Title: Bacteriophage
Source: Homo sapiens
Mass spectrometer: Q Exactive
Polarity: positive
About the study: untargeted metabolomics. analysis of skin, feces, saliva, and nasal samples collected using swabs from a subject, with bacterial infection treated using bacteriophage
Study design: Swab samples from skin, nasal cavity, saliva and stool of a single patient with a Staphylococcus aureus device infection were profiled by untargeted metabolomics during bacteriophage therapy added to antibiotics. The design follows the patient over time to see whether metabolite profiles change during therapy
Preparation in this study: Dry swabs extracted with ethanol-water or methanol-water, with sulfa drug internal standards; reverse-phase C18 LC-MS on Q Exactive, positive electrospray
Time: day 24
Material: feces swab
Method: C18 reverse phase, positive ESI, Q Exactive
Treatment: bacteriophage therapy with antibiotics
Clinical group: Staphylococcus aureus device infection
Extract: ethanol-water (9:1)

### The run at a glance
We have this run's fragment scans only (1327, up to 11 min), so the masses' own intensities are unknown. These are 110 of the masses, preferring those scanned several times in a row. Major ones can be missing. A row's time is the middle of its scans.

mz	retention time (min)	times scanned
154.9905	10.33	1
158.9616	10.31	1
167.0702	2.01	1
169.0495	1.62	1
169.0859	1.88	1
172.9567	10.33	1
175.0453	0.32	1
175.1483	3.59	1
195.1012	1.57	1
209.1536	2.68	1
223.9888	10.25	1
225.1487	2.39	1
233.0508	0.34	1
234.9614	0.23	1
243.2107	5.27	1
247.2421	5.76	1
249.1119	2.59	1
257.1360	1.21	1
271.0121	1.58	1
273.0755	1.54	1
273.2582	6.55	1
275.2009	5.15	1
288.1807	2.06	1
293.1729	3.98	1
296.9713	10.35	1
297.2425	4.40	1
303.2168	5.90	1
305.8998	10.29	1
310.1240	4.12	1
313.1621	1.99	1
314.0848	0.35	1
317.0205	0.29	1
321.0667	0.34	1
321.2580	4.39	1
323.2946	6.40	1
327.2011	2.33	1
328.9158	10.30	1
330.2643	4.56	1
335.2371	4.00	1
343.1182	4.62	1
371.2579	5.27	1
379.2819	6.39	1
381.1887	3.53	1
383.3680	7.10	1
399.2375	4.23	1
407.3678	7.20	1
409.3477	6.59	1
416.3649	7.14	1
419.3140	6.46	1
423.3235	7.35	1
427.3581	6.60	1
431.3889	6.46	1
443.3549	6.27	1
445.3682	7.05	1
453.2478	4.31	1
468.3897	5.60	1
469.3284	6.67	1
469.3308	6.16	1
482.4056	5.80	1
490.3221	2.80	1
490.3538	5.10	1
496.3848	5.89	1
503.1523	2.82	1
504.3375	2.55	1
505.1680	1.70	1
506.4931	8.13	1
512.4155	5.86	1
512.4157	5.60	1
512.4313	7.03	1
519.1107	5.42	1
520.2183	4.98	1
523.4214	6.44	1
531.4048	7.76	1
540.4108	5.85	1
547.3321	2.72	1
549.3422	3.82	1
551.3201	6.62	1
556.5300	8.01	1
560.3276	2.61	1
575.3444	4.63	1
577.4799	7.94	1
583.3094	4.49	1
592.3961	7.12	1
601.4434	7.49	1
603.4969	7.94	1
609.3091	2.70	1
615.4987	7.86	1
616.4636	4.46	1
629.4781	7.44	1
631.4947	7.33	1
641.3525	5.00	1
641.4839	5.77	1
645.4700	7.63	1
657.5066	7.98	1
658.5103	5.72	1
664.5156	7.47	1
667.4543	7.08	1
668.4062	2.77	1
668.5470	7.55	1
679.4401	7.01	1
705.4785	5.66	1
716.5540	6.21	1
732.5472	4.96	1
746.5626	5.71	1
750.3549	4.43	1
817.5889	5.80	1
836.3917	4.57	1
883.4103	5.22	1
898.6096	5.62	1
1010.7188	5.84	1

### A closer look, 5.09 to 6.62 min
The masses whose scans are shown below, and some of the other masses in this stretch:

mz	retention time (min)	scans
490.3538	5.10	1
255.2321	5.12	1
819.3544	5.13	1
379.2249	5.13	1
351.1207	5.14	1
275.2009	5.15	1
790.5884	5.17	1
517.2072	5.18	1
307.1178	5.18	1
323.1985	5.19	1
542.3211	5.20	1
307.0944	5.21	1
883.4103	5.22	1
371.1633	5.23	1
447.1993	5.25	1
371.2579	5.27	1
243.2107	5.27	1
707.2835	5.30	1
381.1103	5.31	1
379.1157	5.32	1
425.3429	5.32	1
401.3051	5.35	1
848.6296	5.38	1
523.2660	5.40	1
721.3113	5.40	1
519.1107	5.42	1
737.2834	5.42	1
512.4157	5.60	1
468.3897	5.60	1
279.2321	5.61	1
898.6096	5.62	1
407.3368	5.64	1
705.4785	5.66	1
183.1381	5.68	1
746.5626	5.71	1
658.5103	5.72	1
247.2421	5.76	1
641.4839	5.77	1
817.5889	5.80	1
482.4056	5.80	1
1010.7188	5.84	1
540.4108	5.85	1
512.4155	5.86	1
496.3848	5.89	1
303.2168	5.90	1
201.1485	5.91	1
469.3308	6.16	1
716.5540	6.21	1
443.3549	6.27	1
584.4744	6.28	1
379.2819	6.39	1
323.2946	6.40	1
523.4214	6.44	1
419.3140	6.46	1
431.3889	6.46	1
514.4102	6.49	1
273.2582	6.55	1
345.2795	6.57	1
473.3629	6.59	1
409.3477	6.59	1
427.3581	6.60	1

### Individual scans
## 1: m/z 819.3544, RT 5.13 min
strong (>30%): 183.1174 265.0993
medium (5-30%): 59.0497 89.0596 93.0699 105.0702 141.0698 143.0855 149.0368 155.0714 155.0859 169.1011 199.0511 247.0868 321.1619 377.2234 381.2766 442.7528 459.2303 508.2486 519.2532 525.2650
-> By mass alone: 169.1011 C13H13+, 155.0859 C12H11+, 143.0855 C11H11+, 141.0698 C11H9+, 105.0702 C8H9+, 93.0699 C7H9+, 89.0596 C4H9O2+, 59.0497 C3H7O+.

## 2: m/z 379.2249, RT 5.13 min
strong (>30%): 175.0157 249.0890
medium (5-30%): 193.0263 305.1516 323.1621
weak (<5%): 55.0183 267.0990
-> Ranked ion formulas (unconfirmed): C18H36O6P+, score 0.66; C23H32NaO3+, score 0.11. If right, neutral C18H35O6P, [M+H]+. If C18H36O6P+: assigned product ions: 323.1621 C14H28O6P+, 305.1516 C14H26O5P+, 249.0890 C10H18O5P+, 193.0263 C6H10O5P+, 175.0157 C6H8O4P+.

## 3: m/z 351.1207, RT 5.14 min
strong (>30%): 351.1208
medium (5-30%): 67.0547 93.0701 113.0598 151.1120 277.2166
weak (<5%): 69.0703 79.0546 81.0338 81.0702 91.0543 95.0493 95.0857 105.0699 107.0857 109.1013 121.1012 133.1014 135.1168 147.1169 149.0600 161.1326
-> The ion is C19H20NaO5+. Class: Benzene and substituted derivatives. Another ion of the same compound would help confirm this.
Annotated peaks: 67.0547: C5H7+; 69.0703: C5H9+; 79.0546: C6H7+; 81.0338: C5H5O+; 81.0702: C6H9+; 91.0543: C7H7+; 93.0701: C7H9+; 95.0493: C6H7O+; 95.0857: C7H11+; 105.0699: C8H9+; 107.0857: C8H11+; 109.1013: C8H13+; 113.0598: C6H9O2+; 121.1012: C9H13+; 133.1014: C10H13+; 135.1168: C10H15+; 147.1169: C11H15+; 149.0600: C9H9O2+; 151.1120: C10H15O+; 161.1326: C12H17+; 351.1208: precursor

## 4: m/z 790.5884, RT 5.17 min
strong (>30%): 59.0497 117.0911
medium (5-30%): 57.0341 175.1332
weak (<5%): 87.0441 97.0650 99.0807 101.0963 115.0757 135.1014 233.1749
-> Likely CC(O)COC(C)COC(C)COC(C)COC(C)COC(C)COC(C)COC(C)COC(C)COC(C)COC(C)COC(C)COC(C)CO (C39H80O14, [M+NH4]+).
Possible structures for C39H80O14 [M+NH4]+ (probability): CC(O)COC(C)COC(C)COC(C)COC(C)COC(C)COC(C)COC(C)COC(C)COC(C)COC(C)COC(C)COC(C)CO, p=0.77; something else, p=0.23
Annotated peaks: 57.0341: C3H5O+; 59.0497: C3H7O+; 115.0757: C6H11O2+; 117.0911: C6H13O2+; 175.1332: C9H19O3+; 233.1749: C12H25O4+

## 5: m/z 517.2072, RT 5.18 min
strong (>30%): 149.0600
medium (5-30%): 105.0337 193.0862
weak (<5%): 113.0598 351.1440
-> Tentative composition C27H33O10+. Class: Benzene and substituted derivatives.
Annotated peaks: 105.0337: C7H5O+; 113.0598: C6H9O2+; 149.0600: C9H9O2+; 193.0862: C11H13O3+

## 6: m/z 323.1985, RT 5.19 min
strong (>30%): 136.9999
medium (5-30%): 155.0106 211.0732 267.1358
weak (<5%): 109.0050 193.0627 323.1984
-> Likely butyl 3-dibutoxyphosphorylpropanoate, CCCCOC(=O)CCP(=O)(OCCCC)OCCCC (C15H31O5P, [M+H]+). Class: Organic phosphonic acids and derivatives.
Possible structures for C15H31O5P [M+H]+ (probability): butyl 3-dibutoxyphosphorylpropanoate, CCCCOC(=O)CCP(=O)(OCCCC)OCCCC, p=0.73; something else, p=0.27
Annotated peaks: 136.9999: C3H6O4P+; 155.0106: C3H8O5P+; 193.0627: C7H14O4P+; 211.0732: C7H16O5P+; 267.1358: C11H24O5P+ loss of C4H8; 323.1984: precursor

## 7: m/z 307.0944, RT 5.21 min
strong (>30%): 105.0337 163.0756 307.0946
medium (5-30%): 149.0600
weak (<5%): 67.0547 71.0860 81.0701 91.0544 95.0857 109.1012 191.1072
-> [M+Na]+ of C17H16O4; best candidate, uncertain: CC(COC(=O)c1ccccc1)OC(=O)c1ccccc1. Class: Benzene and substituted derivatives.
Possible structures for C17H16O4 [M+Na]+ (probability): CC(COC(=O)c1ccccc1)OC(=O)c1ccccc1, p=0.56; 3-benzoyloxypropyl benzoate, O=C(OCCCOC(=O)c1ccccc1)c1ccccc1, p=0.18; something else, p=0.26
Annotated peaks: 105.0337: C7H5O+; 149.0600: C9H9O2+; 163.0756: C10H11O2+; 307.0946: precursor

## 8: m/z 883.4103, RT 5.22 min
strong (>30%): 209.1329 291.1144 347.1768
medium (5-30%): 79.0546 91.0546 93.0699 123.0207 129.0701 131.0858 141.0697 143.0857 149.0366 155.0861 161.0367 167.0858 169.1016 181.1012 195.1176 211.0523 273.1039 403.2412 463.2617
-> By mass alone: 169.1016 C13H13+, 155.0861 C12H11+, 143.0857 C11H11+, 141.0697 C11H9+, 131.0858 C10H11+, 129.0701 C10H9+, 93.0699 C7H9+, 91.0546 C7H7+, 79.0546 C6H7+.

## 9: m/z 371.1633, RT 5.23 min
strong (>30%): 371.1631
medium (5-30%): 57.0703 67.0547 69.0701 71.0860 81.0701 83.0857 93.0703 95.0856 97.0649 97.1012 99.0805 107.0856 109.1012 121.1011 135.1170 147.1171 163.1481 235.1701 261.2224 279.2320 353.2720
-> By mass alone: 163.1481 C12H19+, 147.1171 C11H15+, 135.1170 C10H15+, 121.1011 C9H13+, 109.1012 C8H13+, 107.0856 C8H11+, 99.0805 C6H11O+, 97.1012 C7H13+, 97.0649 C6H9O+, 95.0856 C7H11+, 93.0703 C7H9+, 83.0857 C6H11+, 81.0701 C6H9+, 71.0860 C5H11+, 69.0701 C5H9+, 67.0547 C5H7+, 57.0703 C4H9+. Ranked ion formulas (unconfirmed): C25H23O3+, score 0.11.

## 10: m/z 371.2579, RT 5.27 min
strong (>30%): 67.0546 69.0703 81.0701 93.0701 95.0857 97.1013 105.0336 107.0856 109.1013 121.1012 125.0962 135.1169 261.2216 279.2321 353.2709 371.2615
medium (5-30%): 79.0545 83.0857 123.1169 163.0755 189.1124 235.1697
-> Ranked ion formulas (unconfirmed): C24H35O3+, score 0.79. If C24H35O3+: assigned product ions: 279.2321 C18H31O2+, 261.2216 C18H29O+, 235.1697 C15H23O2+, 163.0755 C10H11O2+, 135.1169 C10H15+, 125.0962 C8H13O+, 123.1169 C9H15+, 121.1012 C9H13+, 109.1013 C8H13+, 107.0856 C8H11+, 105.0336 C7H5O+, 97.1013 C7H13+, 95.0857 C7H11+, 93.0701 C7H9+, 83.0857 C6H11+, 81.0701 C6H9+, 79.0545 C6H7+, 69.0703 C5H9+, 67.0546 C5H7+.

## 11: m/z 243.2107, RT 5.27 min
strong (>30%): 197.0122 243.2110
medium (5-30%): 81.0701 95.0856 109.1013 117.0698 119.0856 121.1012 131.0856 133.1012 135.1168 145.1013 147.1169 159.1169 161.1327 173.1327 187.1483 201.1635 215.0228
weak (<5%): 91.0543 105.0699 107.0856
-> The ion is C18H27+.
Possible structures for C18H28O [M+H-H2O]+ (probability): CCC=CCC=CCC=CC=CC(O)CC=CCC (in silico), p=0.04; CCC=CCC=CC=CC(O)CC=CCC=CCC (in silico), p=0.03; CCC=CCC=CCC=CCC=CC=CC(O)CC (in silico), p=0.03; something else, p=0.90
Annotated peaks: 81.0701: C6H9+; 91.0543: C7H7+; 95.0856: C7H11+; 105.0699: C8H9+; 107.0856: C8H11+; 109.1013: C8H13+; 117.0698: C9H9+; 119.0856: C9H11+; 121.1012: C9H13+; 131.0856: C10H11+; 133.1012: C10H13+; 135.1168: C10H15+; 145.1013: C11H13+ loss of C7H14; 147.1169: C11H15+ loss of C7H12; 159.1169: C12H15+ loss of C6H12; 161.1327: C12H17+ loss of C6H10; 173.1327: C13H17+ loss of C5H10; 187.1483: C14H19+ loss of C4H8; 201.1635: C15H21+ loss of C3H6; 243.2110: precursor

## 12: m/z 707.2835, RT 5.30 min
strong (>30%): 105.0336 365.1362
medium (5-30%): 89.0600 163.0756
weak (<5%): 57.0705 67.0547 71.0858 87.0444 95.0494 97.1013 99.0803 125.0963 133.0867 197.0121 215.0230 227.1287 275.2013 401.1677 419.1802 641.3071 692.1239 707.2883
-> [2M+Na]+ of C20H22O5; best candidate, uncertain: Di(propylene glycol) dibenzoate, CC(COCC(C)OC(=O)c1ccccc1)OC(=O)c1ccccc1. Another ion of the same compound would help confirm this.
Annotated peaks: 105.0336: C7H5O+; 163.0756: C10H11O2+; 365.1362: C20H22NaO5+; 707.2883: precursor

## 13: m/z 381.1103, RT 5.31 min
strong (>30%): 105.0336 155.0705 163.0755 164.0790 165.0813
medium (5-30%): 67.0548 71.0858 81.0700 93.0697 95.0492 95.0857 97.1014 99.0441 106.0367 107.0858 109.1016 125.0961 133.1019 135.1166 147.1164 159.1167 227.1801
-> Appears at about the same time as scan 12, and the two masses fit one molecule, C20H22O5, as [2M+Na]+ there and [M+K]+ here. The ion is then C20H22KO5+.
Annotated peaks: 67.0548: C5H7+; 71.0858: C5H11+; 81.0700: C6H9+; 93.0697: C7H9+; 95.0492: C6H7O+; 95.0857: C7H11+; 97.1014: C7H13+; 99.0441: C5H7O2+; 105.0336: C7H5O+; 107.0858: C8H11+; 109.1016: C8H13+; 125.0961: C8H13O+; 133.1019: C10H13+; 135.1166: C10H15+; 147.1164: C11H15+; 155.0705: C8H11O3+; 159.1167: C12H15+; 163.0755: C10H11O2+

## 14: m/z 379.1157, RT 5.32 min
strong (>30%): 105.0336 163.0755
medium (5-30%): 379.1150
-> Tentative composition C20H20NaO6+.
Annotated peaks: 105.0336: C7H5O+; 163.0755: C10H11O2+; 379.1150: precursor

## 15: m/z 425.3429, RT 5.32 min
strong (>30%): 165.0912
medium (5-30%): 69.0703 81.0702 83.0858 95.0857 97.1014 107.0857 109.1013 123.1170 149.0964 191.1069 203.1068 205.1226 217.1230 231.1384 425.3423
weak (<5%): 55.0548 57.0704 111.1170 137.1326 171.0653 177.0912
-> [M+H]+ of C29H44O2; best candidate, uncertain: alpha-Tocotrienol, CC(C)=CCCC(C)=CCCC(C)=CCCC1(C)CCc2c(C)c(O)c(C)c(C)c2O1. Class: Prenol lipids.
Possible structures for C29H44O2 [M+H]+ (probability): alpha-Tocotrienol, CC(C)=CCCC(C)=CCCC(C)=CCCC1(C)CCc2c(C)c(O)c(C)c(C)c2O1, p=0.67; C=CC(=C(C)CCC=C(C)CCCC(C)C)C1(C)CCc2c(C)c(O)c(C)c(C)c2O1, p=0.03; something else, p=0.30
Annotated peaks: 55.0548: C4H7+; 57.0704: C4H9+; 69.0703: C5H9+; 81.0702: C6H9+; 83.0858: C6H11+; 95.0857: C7H11+; 97.1014: C7H13+; 107.0857: C8H11+; 109.1013: C8H13+; 111.1170: C8H15+; 123.1170: C9H15+; 137.1326: C10H17+; 149.0964: C10H13O+; 165.0912: C10H13O2+; 177.0912: C11H13O2+; 191.1069: C12H15O2+; 203.1068: C13H15O2+; 205.1226: C13H17O2+; 217.1230: C14H17O2+; 231.1384: C15H19O2+; 425.3423: precursor

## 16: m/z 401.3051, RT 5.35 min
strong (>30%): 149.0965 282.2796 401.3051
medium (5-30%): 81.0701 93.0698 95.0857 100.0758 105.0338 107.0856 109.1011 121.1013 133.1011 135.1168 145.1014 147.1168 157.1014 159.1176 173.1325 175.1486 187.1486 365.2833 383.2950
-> The ion is C26H41O3+. Class: Steroids and steroid derivatives.
Possible structures for C26H40O3 [M+H]+ (probability): Inecalcitol, CC(CC#CC(C)(C)O)C1CCC2C(=CC=C3CC(O)CC(O)C3)CCCC21C, p=0.10; CCC(=O)CCC(C)C1CCC2C3C(=O)C=C4CC(O)CCC4(C)C3CCC12C (in silico), p=0.06; CCC(=O)CCC(C)C1CCC2C3CCC4=CC(=O)CCC4(C)C3(O)CCC12C, p=0.05; something else, p=0.79
Annotated peaks: 81.0701: C6H9+; 93.0698: C7H9+; 95.0857: C7H11+; 105.0338: C7H5O+; 107.0856: C8H11+; 109.1011: C8H13+; 121.1013: C9H13+; 133.1011: C10H13+; 135.1168: C10H15+; 145.1014: C11H13+; 147.1168: C11H15+; 149.0965: C10H13O+; 157.1014: C12H13+; 159.1176: C12H15+; 173.1325: C13H17+; 175.1486: C13H19+; 187.1486: C14H19+; 365.2833: C26H37O+ loss of 2 H2O; 383.2950: C26H39O2+ loss of H2O; 401.3051: precursor

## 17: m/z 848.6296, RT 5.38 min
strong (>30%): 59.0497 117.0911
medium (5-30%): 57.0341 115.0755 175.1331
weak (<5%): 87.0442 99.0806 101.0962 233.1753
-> Likely CC(O)COC(C)COC(C)COC(C)COC(C)COC(C)COC(C)COC(C)COC(C)COC(C)COC(C)COC(C)COC(C)COC(C)CO (C42H86O15, [M+NH4]+). Class: Organooxygen compounds.
Possible structures for C42H86O15 [M+NH4]+ (probability): CC(O)COC(C)COC(C)COC(C)COC(C)COC(C)COC(C)COC(C)COC(C)COC(C)COC(C)COC(C)COC(C)COC(C)CO, p=0.78; something else, p=0.22
Annotated peaks: 57.0341: C3H5O+; 59.0497: C3H7O+; 115.0755: C6H11O2+; 117.0911: C6H13O2+; 175.1331: C9H19O3+; 233.1753: C12H25O4+

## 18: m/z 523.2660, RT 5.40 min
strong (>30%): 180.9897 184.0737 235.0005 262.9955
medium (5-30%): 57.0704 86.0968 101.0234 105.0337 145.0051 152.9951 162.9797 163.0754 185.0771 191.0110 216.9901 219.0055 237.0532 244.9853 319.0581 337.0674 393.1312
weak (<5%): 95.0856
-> By mass alone: 101.0234 C4H5O3+, 86.0968 C5H12N+, 57.0704 C4H9+.

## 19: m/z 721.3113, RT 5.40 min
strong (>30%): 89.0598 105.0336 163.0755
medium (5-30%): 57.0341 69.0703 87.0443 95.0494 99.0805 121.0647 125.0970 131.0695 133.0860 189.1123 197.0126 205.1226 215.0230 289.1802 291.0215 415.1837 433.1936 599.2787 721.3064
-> By mass alone: 133.0860 C6H13O3+, 121.0647 C8H9O+, 99.0805 C6H11O+, 95.0494 C6H7O+, 89.0598 C4H9O2+, 87.0443 C4H7O2+, 69.0703 C5H9+, 57.0341 C3H5O+.

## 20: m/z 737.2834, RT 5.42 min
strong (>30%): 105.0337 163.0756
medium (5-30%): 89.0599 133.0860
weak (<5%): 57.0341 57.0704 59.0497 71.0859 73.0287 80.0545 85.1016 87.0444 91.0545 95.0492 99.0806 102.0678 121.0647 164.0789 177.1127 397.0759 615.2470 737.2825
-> By mass alone: 133.0860 C6H13O3+, 89.0599 C4H9O2+. Ranked ion formulas (unconfirmed): C27H49N2O21+, score 0.24; C39H45O14+, score 0.14.

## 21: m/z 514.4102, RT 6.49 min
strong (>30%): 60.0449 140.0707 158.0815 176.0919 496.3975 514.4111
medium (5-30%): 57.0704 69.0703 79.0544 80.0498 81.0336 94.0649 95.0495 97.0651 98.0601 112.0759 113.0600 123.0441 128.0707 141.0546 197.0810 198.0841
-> Tentative composition C29H56NO6+.
Annotated peaks: 57.0704: C4H9+; 60.0449: C2H6NO+; 69.0703: C5H9+; 79.0544: C6H7+; 80.0498: C5H6N+; 81.0336: C5H5O+; 94.0649: C6H8N+; 95.0495: C6H7O+; 97.0651: C6H9O+; 98.0601: C5H8NO+; 112.0759: C6H10NO+; 113.0600: C6H9O2+; 123.0441: C7H7O2+; 128.0707: C6H10NO2+; 140.0707: C7H10NO2+; 141.0546: C7H9O3+; 158.0815: C7H12NO3+; 176.0919: C7H14NO4+; 197.0810: C10H13O4+; 514.4111: precursor

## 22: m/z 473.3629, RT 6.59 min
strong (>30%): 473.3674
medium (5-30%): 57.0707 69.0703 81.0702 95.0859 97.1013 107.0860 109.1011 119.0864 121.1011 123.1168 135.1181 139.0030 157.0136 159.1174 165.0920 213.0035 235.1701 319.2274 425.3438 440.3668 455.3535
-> Neutral losses: H2O to 455.3535. By mass alone: 159.1174 C12H15+, 157.0136 C6H5O5+, 123.1168 C9H15+, 121.1011 C9H13+, 119.0864 C9H11+, 109.1011 C8H13+, 107.0860 C8H11+, 97.1013 C7H13+, 95.0859 C7H11+, 81.0702 C6H9+, 69.0703 C5H9+.

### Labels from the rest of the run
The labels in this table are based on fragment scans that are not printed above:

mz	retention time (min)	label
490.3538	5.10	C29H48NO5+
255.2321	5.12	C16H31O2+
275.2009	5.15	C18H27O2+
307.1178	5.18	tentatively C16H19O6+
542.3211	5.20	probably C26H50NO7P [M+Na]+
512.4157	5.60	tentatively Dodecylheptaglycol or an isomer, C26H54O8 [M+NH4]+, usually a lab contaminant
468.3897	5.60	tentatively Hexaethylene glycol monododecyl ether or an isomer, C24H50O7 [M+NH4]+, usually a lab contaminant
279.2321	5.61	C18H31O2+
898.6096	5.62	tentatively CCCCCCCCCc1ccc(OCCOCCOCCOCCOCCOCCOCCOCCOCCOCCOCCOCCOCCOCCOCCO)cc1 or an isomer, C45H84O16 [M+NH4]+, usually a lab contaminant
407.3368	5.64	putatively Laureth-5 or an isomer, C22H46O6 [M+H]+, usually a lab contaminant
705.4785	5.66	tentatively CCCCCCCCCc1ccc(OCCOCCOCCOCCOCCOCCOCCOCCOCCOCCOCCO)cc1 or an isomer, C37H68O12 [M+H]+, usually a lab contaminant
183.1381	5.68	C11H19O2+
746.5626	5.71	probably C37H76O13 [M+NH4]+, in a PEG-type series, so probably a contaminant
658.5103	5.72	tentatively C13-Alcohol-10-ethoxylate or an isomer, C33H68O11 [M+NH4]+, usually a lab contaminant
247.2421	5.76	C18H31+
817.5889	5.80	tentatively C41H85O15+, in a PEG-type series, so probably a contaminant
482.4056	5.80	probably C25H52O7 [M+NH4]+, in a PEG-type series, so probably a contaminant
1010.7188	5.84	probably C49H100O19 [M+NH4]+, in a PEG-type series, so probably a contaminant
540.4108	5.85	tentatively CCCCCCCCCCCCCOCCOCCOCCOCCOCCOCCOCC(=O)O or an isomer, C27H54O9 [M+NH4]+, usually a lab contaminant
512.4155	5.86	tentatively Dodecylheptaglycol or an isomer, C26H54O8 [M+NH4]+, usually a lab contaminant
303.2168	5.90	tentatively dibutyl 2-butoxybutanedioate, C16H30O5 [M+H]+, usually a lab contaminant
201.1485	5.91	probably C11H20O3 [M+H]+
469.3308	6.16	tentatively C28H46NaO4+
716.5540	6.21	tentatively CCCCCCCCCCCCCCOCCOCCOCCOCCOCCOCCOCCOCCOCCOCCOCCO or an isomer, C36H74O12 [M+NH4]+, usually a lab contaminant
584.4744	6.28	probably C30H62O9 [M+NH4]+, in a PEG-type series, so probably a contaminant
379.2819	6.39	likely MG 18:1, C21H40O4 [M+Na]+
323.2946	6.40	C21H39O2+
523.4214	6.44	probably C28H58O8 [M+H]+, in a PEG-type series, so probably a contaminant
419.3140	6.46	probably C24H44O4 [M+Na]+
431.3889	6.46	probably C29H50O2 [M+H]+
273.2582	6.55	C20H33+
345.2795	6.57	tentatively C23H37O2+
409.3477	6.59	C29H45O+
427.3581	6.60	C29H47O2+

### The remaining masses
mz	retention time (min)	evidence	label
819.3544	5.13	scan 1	not assigned
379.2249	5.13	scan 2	not assigned
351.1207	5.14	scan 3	probably C19H20NaO5+
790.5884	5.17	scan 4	likely CC(O)COC(C)COC(C)COC(C)COC(C)COC(C)COC(C)COC(C)COC(C)COC(C)COC(C)COC(C)COC(C)CO, C39H80O14 [M+NH4]+, usually a lab contaminant
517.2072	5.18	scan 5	tentatively C27H33O10+
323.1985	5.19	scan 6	likely butyl 3-dibutoxyphosphorylpropanoate, C15H31O5P [M+H]+, usually a lab contaminant
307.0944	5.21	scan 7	tentatively CC(COC(=O)c1ccccc1)OC(=O)c1ccccc1, C17H16O4 [M+Na]+, usually a lab contaminant
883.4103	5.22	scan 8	not assigned
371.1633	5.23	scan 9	not assigned
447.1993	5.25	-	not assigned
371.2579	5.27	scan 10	not assigned
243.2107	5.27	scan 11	C18H27+
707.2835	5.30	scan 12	tentatively Di(propylene glycol) dibenzoate, C20H22O5 [2M+Na]+, usually a lab contaminant
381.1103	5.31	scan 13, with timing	probably [M+K]+ of the molecule that gives 707.2835 (tentatively Di(propylene glycol) dibenzoate), usually a lab contaminant
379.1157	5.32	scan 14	tentatively C20H20NaO6+
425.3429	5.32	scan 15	tentatively alpha-Tocotrienol, C29H44O2 [M+H]+
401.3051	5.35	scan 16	C26H41O3+
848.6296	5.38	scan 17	likely CC(O)COC(C)COC(C)COC(C)COC(C)COC(C)COC(C)COC(C)COC(C)COC(C)COC(C)COC(C)COC(C)COC(C)CO, C42H86O15 [M+NH4]+, usually a lab contaminant
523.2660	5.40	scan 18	not assigned
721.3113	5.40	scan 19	not assigned
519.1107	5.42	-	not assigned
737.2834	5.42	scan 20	not assigned
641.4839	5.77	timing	probably [M+H]+ of the molecule that gives 658.5103 (tentatively C13-Alcohol-10-ethoxylate or an isomer), usually a lab contaminant
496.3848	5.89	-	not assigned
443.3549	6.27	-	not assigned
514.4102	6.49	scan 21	tentatively C29H56NO6+
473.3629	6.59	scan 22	not assigned

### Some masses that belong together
- At 5.30 min, 2 masses probably come from one molecule, tentatively Di(propylene glycol) dibenzoate (C20H22O5), usually a lab contaminant: 707.2835 [2M+Na]+ and 381.1103 [M+K]+.
- At 5.72 min, 2 masses probably come from one molecule, tentatively C13-Alcohol-10-ethoxylate or an isomer (C33H68O11), usually a lab contaminant: 658.5103 [M+NH4]+ and 641.4839 [M+H]+.